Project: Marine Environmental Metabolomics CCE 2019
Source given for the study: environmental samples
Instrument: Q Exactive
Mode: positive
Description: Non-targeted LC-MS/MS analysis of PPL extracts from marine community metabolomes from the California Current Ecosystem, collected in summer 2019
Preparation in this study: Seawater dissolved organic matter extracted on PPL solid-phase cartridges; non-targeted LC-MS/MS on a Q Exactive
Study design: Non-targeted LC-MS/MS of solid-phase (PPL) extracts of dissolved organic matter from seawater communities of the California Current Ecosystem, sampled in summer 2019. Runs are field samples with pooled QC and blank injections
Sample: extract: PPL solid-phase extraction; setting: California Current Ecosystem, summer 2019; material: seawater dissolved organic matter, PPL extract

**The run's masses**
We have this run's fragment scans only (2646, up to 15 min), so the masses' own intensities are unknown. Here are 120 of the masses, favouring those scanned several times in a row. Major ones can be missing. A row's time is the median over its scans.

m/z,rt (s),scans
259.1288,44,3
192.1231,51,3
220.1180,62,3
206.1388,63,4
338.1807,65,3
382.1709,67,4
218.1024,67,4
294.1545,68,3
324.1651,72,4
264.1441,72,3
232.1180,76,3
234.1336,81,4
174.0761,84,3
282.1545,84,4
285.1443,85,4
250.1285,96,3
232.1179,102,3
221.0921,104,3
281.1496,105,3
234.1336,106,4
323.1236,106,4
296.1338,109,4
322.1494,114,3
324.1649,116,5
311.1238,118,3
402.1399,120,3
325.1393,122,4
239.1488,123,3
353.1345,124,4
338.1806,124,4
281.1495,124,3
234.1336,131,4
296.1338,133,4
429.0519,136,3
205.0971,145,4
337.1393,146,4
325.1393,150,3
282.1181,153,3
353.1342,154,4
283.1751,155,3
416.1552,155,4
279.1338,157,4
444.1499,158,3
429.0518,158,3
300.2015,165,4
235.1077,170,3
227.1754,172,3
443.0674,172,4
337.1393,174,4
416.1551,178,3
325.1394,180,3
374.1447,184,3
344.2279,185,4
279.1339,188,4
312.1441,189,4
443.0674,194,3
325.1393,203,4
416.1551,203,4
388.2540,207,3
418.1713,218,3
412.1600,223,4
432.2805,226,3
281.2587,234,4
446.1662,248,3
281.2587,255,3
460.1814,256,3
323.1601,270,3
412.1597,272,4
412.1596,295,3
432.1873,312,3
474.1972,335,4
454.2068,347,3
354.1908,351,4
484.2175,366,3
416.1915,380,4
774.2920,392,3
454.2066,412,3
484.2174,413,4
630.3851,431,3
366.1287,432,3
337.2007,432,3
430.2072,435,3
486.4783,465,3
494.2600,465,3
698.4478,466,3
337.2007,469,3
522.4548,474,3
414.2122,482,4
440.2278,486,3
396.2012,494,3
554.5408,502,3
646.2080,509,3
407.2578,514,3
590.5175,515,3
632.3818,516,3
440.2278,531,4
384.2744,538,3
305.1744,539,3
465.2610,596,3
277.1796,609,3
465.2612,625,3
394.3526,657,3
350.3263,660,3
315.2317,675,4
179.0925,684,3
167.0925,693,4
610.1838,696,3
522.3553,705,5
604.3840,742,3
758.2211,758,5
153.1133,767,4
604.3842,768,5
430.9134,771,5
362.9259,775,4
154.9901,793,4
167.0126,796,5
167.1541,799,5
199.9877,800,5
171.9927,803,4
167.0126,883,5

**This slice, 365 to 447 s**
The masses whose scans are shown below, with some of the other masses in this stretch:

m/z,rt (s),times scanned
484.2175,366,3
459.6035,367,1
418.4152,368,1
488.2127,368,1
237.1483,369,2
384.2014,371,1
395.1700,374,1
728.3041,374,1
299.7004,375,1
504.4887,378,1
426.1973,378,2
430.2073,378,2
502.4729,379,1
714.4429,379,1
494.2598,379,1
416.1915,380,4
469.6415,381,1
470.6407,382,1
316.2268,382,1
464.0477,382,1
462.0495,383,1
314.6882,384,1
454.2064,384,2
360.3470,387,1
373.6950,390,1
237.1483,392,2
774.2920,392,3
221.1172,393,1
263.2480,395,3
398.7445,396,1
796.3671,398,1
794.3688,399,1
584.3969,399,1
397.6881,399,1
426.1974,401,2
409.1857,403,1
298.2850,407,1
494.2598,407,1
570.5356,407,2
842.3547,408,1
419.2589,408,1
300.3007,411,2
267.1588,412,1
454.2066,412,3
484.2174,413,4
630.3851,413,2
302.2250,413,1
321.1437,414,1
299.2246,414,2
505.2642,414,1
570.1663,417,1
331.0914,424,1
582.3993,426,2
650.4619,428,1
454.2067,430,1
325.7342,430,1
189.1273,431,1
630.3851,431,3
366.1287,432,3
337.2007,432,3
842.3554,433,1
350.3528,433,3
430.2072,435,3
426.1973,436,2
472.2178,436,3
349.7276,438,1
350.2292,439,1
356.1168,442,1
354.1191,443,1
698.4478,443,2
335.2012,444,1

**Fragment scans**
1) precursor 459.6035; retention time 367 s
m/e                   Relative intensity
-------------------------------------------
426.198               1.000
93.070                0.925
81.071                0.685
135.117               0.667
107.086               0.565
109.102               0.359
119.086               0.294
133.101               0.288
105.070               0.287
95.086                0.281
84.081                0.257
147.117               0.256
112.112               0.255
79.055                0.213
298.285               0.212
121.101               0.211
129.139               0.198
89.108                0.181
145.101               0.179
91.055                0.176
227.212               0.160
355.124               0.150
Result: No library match. Formula: undetermined. Small ions: 147.117 C11H15+, 145.101 C11H13+, 135.117 C10H15+, 133.101 C10H13+, 129.139 C7H17N2+, 121.101 C9H13+, 119.086 C9H11+, 112.112 C7H14N+, 109.102 C8H13+, 107.086 C8H11+, 105.070 C8H9+, 95.086 C7H11+, 93.070 C7H9+, 91.055 C7H7+, 89.108 C4H13N2+, 84.081 C5H10N+, 81.071 C6H9+, 79.055 C6H7+. Commonly read as 91.055 (benzyl or tropylium), 84.081 (lysine or pipecolate immonium), though other structures fit.

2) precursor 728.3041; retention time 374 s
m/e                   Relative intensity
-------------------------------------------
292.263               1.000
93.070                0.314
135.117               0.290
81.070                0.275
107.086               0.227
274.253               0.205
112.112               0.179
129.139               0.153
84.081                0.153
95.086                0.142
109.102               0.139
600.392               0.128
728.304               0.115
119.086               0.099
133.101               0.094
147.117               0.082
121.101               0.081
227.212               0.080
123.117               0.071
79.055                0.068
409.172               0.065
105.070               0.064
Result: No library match. Formula: undetermined. Small ions: 147.117 C11H15+, 135.117 C10H15+, 133.101 C10H13+, 129.139 C7H17N2+, 123.117 C9H15+, 121.101 C9H13+, 119.086 C9H11+, 112.112 C7H14N+, 109.102 C8H13+, 107.086 C8H11+, 105.070 C8H9+, 95.086 C7H11+, 93.070 C7H9+, 84.081 C5H10N+, 81.070 C6H9+, 79.055 C6H7+. Commonly read as 84.081 (lysine or pipecolate immonium), though other structures fit.

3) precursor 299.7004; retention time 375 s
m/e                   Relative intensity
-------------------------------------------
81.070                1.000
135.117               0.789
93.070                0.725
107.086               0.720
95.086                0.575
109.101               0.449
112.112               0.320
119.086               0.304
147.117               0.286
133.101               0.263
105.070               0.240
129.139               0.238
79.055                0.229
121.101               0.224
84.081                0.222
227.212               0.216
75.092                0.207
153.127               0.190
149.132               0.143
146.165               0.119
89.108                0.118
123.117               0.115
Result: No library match. Formula: undetermined. Small ions: 95.086 C7H11+, 93.070 C7H9+, 89.108 C4H13N2+, 84.081 C5H10N+, 81.070 C6H9+, 79.055 C6H7+, 75.092 C3H11N2+. Commonly read as 84.081 (lysine or pipecolate immonium), though other structures fit.

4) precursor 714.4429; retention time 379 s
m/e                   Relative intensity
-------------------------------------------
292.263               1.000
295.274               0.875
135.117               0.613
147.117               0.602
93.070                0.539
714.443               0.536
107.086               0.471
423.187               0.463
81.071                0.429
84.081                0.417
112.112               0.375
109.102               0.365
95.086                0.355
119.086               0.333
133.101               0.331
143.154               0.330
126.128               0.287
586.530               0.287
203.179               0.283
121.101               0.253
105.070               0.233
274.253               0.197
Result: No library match. Formula candidates: C38H60N5O8+, score 0.11. Small ions: 147.117 C11H15+, 143.154 C8H19N2+, 135.117 C10H15+, 133.101 C10H13+, 126.128 C8H16N+, 121.101 C9H13+, 119.086 C9H11+, 112.112 C7H14N+, 109.102 C8H13+, 107.086 C8H11+, 105.070 C8H9+, 95.086 C7H11+, 93.070 C7H9+, 84.081 C5H10N+, 81.071 C6H9+. Commonly read as 84.081 (lysine or pipecolate immonium), though other structures fit.

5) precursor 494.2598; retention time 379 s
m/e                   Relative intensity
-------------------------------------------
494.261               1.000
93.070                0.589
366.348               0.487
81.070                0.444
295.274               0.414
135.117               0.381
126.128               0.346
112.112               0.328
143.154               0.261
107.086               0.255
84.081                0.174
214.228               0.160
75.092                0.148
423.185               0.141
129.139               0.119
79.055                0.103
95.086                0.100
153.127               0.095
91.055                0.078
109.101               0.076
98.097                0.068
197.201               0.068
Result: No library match. Formula: undetermined. Small ions: 153.127 C10H17O+, 143.154 C8H19N2+, 135.117 C10H15+, 129.139 C7H17N2+, 126.128 C8H16N+, 112.112 C7H14N+, 109.101 C8H13+, 107.086 C8H11+, 98.097 C6H12N+, 95.086 C7H11+, 93.070 C7H9+, 91.055 C7H7+, 84.081 C5H10N+, 81.070 C6H9+, 79.055 C6H7+, 75.092 C3H11N2+. Commonly read as 84.081 (lysine or pipecolate immonium), though other structures fit.

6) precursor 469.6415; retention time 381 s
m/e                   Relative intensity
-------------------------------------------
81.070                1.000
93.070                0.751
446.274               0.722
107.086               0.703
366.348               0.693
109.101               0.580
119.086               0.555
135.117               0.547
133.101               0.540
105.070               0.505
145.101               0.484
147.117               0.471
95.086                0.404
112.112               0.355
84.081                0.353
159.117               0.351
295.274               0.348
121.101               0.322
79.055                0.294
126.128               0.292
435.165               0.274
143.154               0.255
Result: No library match. Formula: undetermined. Small ions: 147.117 C11H15+, 145.101 C11H13+, 143.154 C8H19N2+, 135.117 C10H15+, 133.101 C10H13+, 126.128 C8H16N+, 121.101 C9H13+, 119.086 C9H11+, 112.112 C7H14N+, 109.101 C8H13+, 107.086 C8H11+, 105.070 C8H9+, 95.086 C7H11+, 93.070 C7H9+, 84.081 C5H10N+, 81.070 C6H9+, 79.055 C6H7+. Commonly read as 84.081 (lysine or pipecolate immonium), though other structures fit.

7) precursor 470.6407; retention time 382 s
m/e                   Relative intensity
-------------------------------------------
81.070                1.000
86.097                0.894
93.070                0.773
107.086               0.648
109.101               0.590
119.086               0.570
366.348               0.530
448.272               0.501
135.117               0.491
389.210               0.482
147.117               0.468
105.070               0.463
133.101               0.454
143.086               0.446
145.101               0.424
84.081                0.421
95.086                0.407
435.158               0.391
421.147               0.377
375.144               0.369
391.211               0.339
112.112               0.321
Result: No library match. Formula: undetermined. Small ions: 147.117 C11H15+, 145.101 C11H13+, 143.086 C11H11+, 135.117 C10H15+, 133.101 C10H13+, 119.086 C9H11+, 112.112 C7H14N+, 109.101 C8H13+, 107.086 C8H11+, 105.070 C8H9+, 95.086 C7H11+, 93.070 C7H9+, 86.097 C5H12N+, 84.081 C5H10N+, 81.070 C6H9+. Commonly read as 86.097 (leucine or isoleucine immonium), 84.081 (lysine or pipecolate immonium), though other structures fit.

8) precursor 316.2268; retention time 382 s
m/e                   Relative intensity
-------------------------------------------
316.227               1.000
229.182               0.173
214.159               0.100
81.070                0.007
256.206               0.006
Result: Composition C20H30NO2+; not identified further.
Peaks: 214.159 C15H20N+ (loss of C5H10O2) | 229.182 C16H23N+• | 316.227 C20H30NO2+ precursor

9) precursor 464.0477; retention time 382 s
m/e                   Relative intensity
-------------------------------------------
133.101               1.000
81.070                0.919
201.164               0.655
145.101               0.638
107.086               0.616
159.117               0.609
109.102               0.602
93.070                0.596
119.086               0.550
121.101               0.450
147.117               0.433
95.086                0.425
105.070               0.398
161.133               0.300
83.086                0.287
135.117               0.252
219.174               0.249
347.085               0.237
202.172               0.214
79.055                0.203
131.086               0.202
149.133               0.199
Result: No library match. Formula: undetermined. Small ions: 161.133 C12H17+, 159.117 C12H15+, 149.133 C11H17+, 147.117 C11H15+, 145.101 C11H13+, 135.117 C10H15+, 133.101 C10H13+, 131.086 C10H11+, 121.101 C9H13+, 119.086 C9H11+, 109.102 C8H13+, 107.086 C8H11+, 105.070 C8H9+, 95.086 C7H11+, 93.070 C7H9+, 83.086 C6H11+, 81.070 C6H9+, 79.055 C6H7+.

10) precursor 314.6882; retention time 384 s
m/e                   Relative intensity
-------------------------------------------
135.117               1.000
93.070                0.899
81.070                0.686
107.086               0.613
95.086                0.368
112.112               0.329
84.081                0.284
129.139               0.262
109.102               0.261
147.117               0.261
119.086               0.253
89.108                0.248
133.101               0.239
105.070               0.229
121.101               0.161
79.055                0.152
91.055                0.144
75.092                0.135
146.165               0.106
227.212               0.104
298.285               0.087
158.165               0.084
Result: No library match. Formula: undetermined. Small ions: 112.112 C7H14N+, 109.102 C8H13+, 107.086 C8H11+, 105.070 C8H9+, 95.086 C7H11+, 93.070 C7H9+, 91.055 C7H7+, 89.108 C4H13N2+, 84.081 C5H10N+, 81.070 C6H9+, 79.055 C6H7+, 75.092 C3H11N2+. Commonly read as 84.081 (lysine or pipecolate immonium), though other structures fit.

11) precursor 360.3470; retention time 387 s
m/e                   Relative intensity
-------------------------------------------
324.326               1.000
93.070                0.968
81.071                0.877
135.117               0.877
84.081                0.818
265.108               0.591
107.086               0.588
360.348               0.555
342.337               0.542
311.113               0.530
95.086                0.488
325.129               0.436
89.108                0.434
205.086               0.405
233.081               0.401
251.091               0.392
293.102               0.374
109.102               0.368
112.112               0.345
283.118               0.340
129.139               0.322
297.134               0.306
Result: Composition C21H46NO3+; not identified further.
Peaks: 81.071 C6H9+ | 84.081 C5H10N+ | 93.070 C7H9+ | 95.086 C7H11+ | 107.086 C8H11+ | 109.102 C8H13+ | 112.112 C7H14N+ | 135.117 C10H15+ | 324.326 C21H42NO+ (loss of 2 H2O) | 342.337 C21H44NO2+ (loss of H2O) | 360.348 C21H46NO3+ precursor
Candidates for C21H42O3 [M+NH4]+, with the chance of each: Propylene glycol monostearate, CCCCCCCCCCCCCCCCCC(=O)OCC(C)O (10%) | 4-ethenyl-1-methoxy-3,3-bis(2-methoxyethyl)dodecane, C=CC(CCCCCCCC)C(CCOC)(CCOC)CCOC (3%) | something else (87%)

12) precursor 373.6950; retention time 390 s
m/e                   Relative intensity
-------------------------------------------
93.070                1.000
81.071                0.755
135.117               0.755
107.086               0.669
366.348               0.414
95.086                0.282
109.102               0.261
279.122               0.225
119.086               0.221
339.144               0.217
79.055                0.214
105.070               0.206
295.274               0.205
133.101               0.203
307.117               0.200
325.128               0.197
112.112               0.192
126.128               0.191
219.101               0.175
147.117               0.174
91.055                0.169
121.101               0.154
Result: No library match. Formula: undetermined. Small ions: 147.117 C11H15+, 135.117 C10H15+, 133.101 C10H13+, 126.128 C8H16N+, 121.101 C9H13+, 119.086 C9H11+, 112.112 C7H14N+, 109.102 C8H13+, 107.086 C8H11+, 105.070 C8H9+, 95.086 C7H11+, 93.070 C7H9+, 91.055 C7H7+, 81.071 C6H9+, 79.055 C6H7+. Commonly read as 91.055 (benzyl or tropylium), though other structures fit.

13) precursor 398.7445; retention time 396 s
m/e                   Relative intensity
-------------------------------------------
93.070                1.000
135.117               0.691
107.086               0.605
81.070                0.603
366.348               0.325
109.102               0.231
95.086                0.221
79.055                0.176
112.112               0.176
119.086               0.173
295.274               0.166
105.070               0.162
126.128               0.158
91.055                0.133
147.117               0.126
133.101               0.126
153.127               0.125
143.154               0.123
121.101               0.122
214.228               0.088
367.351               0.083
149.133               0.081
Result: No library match. Formula: undetermined. Small ions: 153.127 C10H17O+, 149.133 C11H17+, 147.117 C11H15+, 143.154 C8H19N2+, 135.117 C10H15+, 133.101 C10H13+, 126.128 C8H16N+, 121.101 C9H13+, 119.086 C9H11+, 112.112 C7H14N+, 109.102 C8H13+, 107.086 C8H11+, 105.070 C8H9+, 95.086 C7H11+, 93.070 C7H9+, 91.055 C7H7+, 81.070 C6H9+, 79.055 C6H7+.

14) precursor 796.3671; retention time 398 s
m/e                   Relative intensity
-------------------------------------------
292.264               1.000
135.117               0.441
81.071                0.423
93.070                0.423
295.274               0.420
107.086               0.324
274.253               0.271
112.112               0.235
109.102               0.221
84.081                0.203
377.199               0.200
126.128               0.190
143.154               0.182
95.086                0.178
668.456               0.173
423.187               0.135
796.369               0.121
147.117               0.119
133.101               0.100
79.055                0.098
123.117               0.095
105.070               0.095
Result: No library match. Formula: undetermined. Small ions: 147.117 C11H15+, 143.154 C8H19N2+, 135.117 C10H15+, 133.101 C10H13+, 126.128 C8H16N+, 123.117 C9H15+, 112.112 C7H14N+, 109.102 C8H13+, 107.086 C8H11+, 105.070 C8H9+, 95.086 C7H11+, 93.070 C7H9+, 84.081 C5H10N+, 81.071 C6H9+, 79.055 C6H7+. Commonly read as 84.081 (lysine or pipecolate immonium), though other structures fit.

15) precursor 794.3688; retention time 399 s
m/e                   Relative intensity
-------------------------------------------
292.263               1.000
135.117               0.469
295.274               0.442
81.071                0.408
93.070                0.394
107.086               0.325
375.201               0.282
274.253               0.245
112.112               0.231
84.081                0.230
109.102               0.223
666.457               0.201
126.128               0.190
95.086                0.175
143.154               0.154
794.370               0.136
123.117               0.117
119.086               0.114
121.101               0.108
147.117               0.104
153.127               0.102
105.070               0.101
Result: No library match. Formula: undetermined. Small ions: 153.127 C10H17O+, 147.117 C11H15+, 143.154 C8H19N2+, 135.117 C10H15+, 126.128 C8H16N+, 123.117 C9H15+, 121.101 C9H13+, 119.086 C9H11+, 112.112 C7H14N+, 109.102 C8H13+, 107.086 C8H11+, 105.070 C8H9+, 95.086 C7H11+, 93.070 C7H9+, 84.081 C5H10N+, 81.071 C6H9+. Commonly read as 84.081 (lysine or pipecolate immonium), though other structures fit.

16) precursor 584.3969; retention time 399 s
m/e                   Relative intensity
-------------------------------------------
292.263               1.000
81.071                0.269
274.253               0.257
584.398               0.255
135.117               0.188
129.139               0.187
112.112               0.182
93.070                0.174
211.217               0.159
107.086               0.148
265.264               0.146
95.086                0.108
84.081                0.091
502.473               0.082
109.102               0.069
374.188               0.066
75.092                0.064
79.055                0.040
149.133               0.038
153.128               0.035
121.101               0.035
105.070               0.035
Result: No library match. Formula: undetermined. Small ions: 135.117 C10H15+, 129.139 C7H17N2+, 112.112 C7H14N+, 109.102 C8H13+, 107.086 C8H11+, 95.086 C7H11+, 93.070 C7H9+, 84.081 C5H10N+, 81.071 C6H9+, 75.092 C3H11N2+.

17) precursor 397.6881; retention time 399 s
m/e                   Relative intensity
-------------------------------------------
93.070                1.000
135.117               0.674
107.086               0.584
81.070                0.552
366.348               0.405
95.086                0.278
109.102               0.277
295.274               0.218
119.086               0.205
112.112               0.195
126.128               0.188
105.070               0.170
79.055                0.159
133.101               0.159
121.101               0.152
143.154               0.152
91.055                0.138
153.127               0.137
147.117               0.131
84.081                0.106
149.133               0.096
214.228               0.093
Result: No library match. Formula: undetermined. Small ions: 153.127 C10H17O+, 149.133 C11H17+, 147.117 C11H15+, 143.154 C8H19N2+, 135.117 C10H15+, 133.101 C10H13+, 126.128 C8H16N+, 121.101 C9H13+, 119.086 C9H11+, 112.112 C7H14N+, 109.102 C8H13+, 107.086 C8H11+, 105.070 C8H9+, 95.086 C7H11+, 93.070 C7H9+, 91.055 C7H7+, 84.081 C5H10N+, 81.070 C6H9+, 79.055 C6H7+.

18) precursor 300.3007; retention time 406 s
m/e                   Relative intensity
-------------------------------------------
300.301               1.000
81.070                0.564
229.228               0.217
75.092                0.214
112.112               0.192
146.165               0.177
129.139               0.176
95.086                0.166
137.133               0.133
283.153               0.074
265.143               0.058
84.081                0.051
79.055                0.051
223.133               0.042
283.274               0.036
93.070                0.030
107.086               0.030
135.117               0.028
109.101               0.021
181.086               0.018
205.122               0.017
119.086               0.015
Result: Likely formula C17H37N3O ([M+H]+, ion C17H38N3O+).
Peaks: 75.092 C3H11N2+ | 79.055 C6H7+ | 81.070 C6H9+ | 84.081 C5H10N+ | 93.070 C7H9+ | 95.086 C7H11+ | 107.086 C8H11+ | 112.112 C7H14N+ (loss of C10H24N2O) | 129.139 C7H17N2+ (loss of C10H21NO) | 135.117 C10H15+ | 137.133 C10H17+ | 146.165 C7H20N3+ (loss of C10H18O) | 229.228 C13H29N2O+ (loss of C4H9N) | 283.274 C17H35N2O+ (loss of NH3) | 300.301 C17H38N3O+ precursor

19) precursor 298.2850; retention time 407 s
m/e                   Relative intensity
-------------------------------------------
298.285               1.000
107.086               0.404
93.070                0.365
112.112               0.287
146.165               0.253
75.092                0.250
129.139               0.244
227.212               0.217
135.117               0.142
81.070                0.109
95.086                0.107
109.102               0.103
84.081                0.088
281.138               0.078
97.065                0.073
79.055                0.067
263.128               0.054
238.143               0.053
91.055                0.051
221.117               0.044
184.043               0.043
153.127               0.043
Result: Formula only (level 4): ion C17H36N3O+; adduct uncertain.
Peaks: 75.092 C3H11N2+ | 79.055 C6H7+ | 81.070 C6H9+ | 84.081 C5H10N+ | 91.055 C7H7+ | 93.070 C7H9+ | 95.086 C7H11+ | 97.065 C6H9O+ | 107.086 C8H11+ | 109.102 C8H13+ (loss of C9H23N3O) | 112.112 C7H14N+ (loss of C10H22N2O) | 129.139 C7H17N2+ (loss of C10H19NO) | 135.117 C10H15+ | 146.165 C7H20N3+ (loss of C10H16O) | 153.127 C10H17O+ (loss of C7H19N3) | 227.212 C13H27N2O+ (loss of C4H9N) | 298.285 C17H36N3O+ precursor

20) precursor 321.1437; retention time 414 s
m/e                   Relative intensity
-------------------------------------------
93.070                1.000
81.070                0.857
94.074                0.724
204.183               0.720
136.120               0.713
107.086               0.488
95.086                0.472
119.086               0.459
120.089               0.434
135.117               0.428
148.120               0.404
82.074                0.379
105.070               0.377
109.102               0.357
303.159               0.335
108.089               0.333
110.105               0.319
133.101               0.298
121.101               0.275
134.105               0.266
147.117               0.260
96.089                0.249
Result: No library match. Formula: undetermined. Small ions: 147.117 C11H15+, 135.117 C10H15+, 133.101 C10H13+, 121.101 C9H13+, 119.086 C9H11+, 109.102 C8H13+, 107.086 C8H11+, 105.070 C8H9+, 95.086 C7H11+, 93.070 C7H9+, 81.070 C6H9+.

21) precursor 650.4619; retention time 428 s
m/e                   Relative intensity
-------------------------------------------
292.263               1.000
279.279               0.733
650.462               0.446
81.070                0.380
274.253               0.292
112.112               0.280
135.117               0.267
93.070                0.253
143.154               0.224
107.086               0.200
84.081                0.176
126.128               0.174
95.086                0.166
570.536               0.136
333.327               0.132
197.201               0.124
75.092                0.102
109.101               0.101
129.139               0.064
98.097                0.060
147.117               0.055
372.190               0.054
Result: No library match. Formula: undetermined. Small ions: 147.117 C11H15+, 143.154 C8H19N2+, 135.117 C10H15+, 129.139 C7H17N2+, 126.128 C8H16N+, 112.112 C7H14N+, 109.101 C8H13+, 107.086 C8H11+, 98.097 C6H12N+, 95.086 C7H11+, 93.070 C7H9+, 84.081 C5H10N+, 81.070 C6H9+, 75.092 C3H11N2+. Commonly read as 84.081 (lysine or pipecolate immonium), though other structures fit.

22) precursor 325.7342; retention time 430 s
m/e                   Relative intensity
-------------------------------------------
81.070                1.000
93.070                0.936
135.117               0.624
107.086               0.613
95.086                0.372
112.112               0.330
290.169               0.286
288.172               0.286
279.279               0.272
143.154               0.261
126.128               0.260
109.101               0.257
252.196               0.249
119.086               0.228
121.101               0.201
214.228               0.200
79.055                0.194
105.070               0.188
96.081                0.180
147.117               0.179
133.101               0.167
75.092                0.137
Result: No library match. Formula: undetermined. Small ions: 121.101 C9H13+, 119.086 C9H11+, 112.112 C7H14N+, 109.101 C8H13+, 107.086 C8H11+, 105.070 C8H9+, 96.081 C6H10N+, 95.086 C7H11+, 93.070 C7H9+, 81.070 C6H9+, 79.055 C6H7+, 75.092 C3H11N2+.

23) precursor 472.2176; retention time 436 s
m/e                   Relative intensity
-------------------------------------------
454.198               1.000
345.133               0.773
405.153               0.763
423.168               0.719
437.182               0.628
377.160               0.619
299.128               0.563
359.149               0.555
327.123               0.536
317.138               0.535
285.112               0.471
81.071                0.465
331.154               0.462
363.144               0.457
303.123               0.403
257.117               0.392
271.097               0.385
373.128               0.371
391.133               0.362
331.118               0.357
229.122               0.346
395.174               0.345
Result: Composition C22H34NO10+; not identified further.

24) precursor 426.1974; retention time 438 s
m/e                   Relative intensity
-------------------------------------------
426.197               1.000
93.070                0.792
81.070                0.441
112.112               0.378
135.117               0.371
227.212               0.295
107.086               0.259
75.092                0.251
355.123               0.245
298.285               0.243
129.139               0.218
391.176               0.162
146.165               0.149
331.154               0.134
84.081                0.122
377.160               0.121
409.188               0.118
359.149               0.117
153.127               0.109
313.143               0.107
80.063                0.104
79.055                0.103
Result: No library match. Formula: undetermined. Small ions: 153.127 C10H17O+, 146.165 C7H20N3+, 135.117 C10H15+, 129.139 C7H17N2+, 112.112 C7H14N+, 107.086 C8H11+, 93.070 C7H9+, 84.081 C5H10N+, 81.070 C6H9+, 79.055 C6H7+, 75.092 C3H11N2+. Commonly read as 84.081 (lysine or pipecolate immonium), though other structures fit.

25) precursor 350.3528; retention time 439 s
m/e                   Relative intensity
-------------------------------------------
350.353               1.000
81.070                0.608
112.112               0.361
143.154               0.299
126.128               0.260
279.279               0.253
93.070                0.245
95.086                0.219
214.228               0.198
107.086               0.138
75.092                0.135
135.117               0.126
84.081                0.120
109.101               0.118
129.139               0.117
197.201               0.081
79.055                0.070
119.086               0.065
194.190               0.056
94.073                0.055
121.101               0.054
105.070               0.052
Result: Tentatively CC(C)=CCCC(C)=CCCC(C)=CCNCCCNCCCCN or a related isomer (C22H43N3, [M+H]+). Class: Organonitrogen compounds.
Peaks: 75.092 C3H11N2+ | 79.055 C6H7+ | 81.070 C6H9+ | 84.081 C5H10N+ | 93.070 C7H9+ | 95.086 C7H11+ | 105.070 C8H9+ | 107.086 C8H11+ | 109.101 C8H13+ | 112.112 C7H14N+ | 119.086 C9H11+ | 121.101 C9H13+ | 126.128 C8H16N+ | 129.139 C7H17N2+ | 135.117 C10H15+ | 143.154 C8H19N2+ | 194.190 C13H24N+ (loss of C9H20N2) | 197.201 C12H25N2+ (loss of C10H19N) | 214.228 C12H28N3+ (loss of C10H16) | 279.279 C18H35N2+ (loss of C4H9N) | 350.353 C22H44N3+ precursor

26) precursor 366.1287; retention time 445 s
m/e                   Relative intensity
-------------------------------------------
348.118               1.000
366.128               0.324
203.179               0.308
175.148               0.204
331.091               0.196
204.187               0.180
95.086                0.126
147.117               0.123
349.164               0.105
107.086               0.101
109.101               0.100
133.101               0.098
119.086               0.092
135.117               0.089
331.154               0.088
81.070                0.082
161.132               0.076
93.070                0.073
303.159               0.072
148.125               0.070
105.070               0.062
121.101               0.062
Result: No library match. Formula candidates: C19H25ClNO2S+, score 0.67. The first would be C19H24ClNO2S as [M+H]+. Assuming C19H25ClNO2S+: fragments: 348.118 C19H23ClNOS+, 203.179 C15H23+, 175.148 C13H19+, 161.132 C12H17+, 147.117 C11H15+, 135.117 C10H15+, 133.101 C10H13+, 121.101 C9H13+, 119.086 C9H11+, 109.101 C8H13+, 107.086 C8H11+, 105.070 C8H9+, 95.086 C7H11+, 93.070 C7H9+, 81.070 C6H9+. Losses from the precursor: H2O to 348.118.

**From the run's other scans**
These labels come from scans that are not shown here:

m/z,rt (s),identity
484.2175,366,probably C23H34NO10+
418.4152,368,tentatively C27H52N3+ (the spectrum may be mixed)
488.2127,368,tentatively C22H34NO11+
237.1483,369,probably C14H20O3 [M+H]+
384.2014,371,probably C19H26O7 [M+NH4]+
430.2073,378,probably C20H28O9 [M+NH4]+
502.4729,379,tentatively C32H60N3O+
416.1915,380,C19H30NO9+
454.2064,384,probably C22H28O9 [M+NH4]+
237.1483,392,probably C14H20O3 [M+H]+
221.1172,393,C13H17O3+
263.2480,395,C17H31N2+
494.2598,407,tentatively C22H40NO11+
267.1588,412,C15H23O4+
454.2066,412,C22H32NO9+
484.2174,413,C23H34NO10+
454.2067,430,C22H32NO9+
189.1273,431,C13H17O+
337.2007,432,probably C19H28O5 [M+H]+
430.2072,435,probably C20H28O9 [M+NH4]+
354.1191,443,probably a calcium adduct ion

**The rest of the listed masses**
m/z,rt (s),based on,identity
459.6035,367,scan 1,unassigned
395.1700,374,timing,probably [M+H-H2O]+ of the molecule that gives 430.2073 (C20H28O9)
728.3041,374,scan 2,unassigned
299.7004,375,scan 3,unassigned
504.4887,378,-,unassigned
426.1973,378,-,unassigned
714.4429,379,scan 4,unassigned
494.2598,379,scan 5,unassigned
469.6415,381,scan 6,unassigned
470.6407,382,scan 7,unassigned
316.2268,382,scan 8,C20H30NO2+
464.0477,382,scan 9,unassigned
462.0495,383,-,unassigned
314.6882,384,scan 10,unassigned
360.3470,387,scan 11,C21H46NO3+
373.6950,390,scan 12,unassigned
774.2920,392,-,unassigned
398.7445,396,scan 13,unassigned
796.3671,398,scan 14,unassigned
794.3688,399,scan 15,unassigned
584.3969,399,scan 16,unassigned
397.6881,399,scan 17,unassigned
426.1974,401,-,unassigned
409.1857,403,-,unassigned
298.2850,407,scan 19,C17H36N3O+
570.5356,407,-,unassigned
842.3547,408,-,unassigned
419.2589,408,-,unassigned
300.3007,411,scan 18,probably C17H37N3O [M+H]+
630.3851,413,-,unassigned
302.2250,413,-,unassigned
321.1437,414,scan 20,unassigned
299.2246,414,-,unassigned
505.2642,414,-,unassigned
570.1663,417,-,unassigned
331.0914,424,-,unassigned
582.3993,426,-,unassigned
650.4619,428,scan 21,unassigned
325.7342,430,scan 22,unassigned
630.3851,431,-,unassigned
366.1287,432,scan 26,unassigned
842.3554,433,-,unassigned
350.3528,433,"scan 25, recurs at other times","tentatively CC(C)=CCCC(C)=CCCC(C)=CCNCCCNCCCCN or an isomer, C22H43N3 [M+H]+ (perhaps background, or a peak's tail)"
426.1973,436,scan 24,unassigned
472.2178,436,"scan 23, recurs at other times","probably C22H34NO10+ (perhaps background, or a peak's tail)"
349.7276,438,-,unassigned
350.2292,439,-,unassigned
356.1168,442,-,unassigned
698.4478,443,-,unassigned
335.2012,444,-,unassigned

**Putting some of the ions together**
- At 378 s, 2 masses probably come from one molecule, C20H28O9: 430.2073 [M+NH4]+ and 395.1700 [M+H-H2O]+.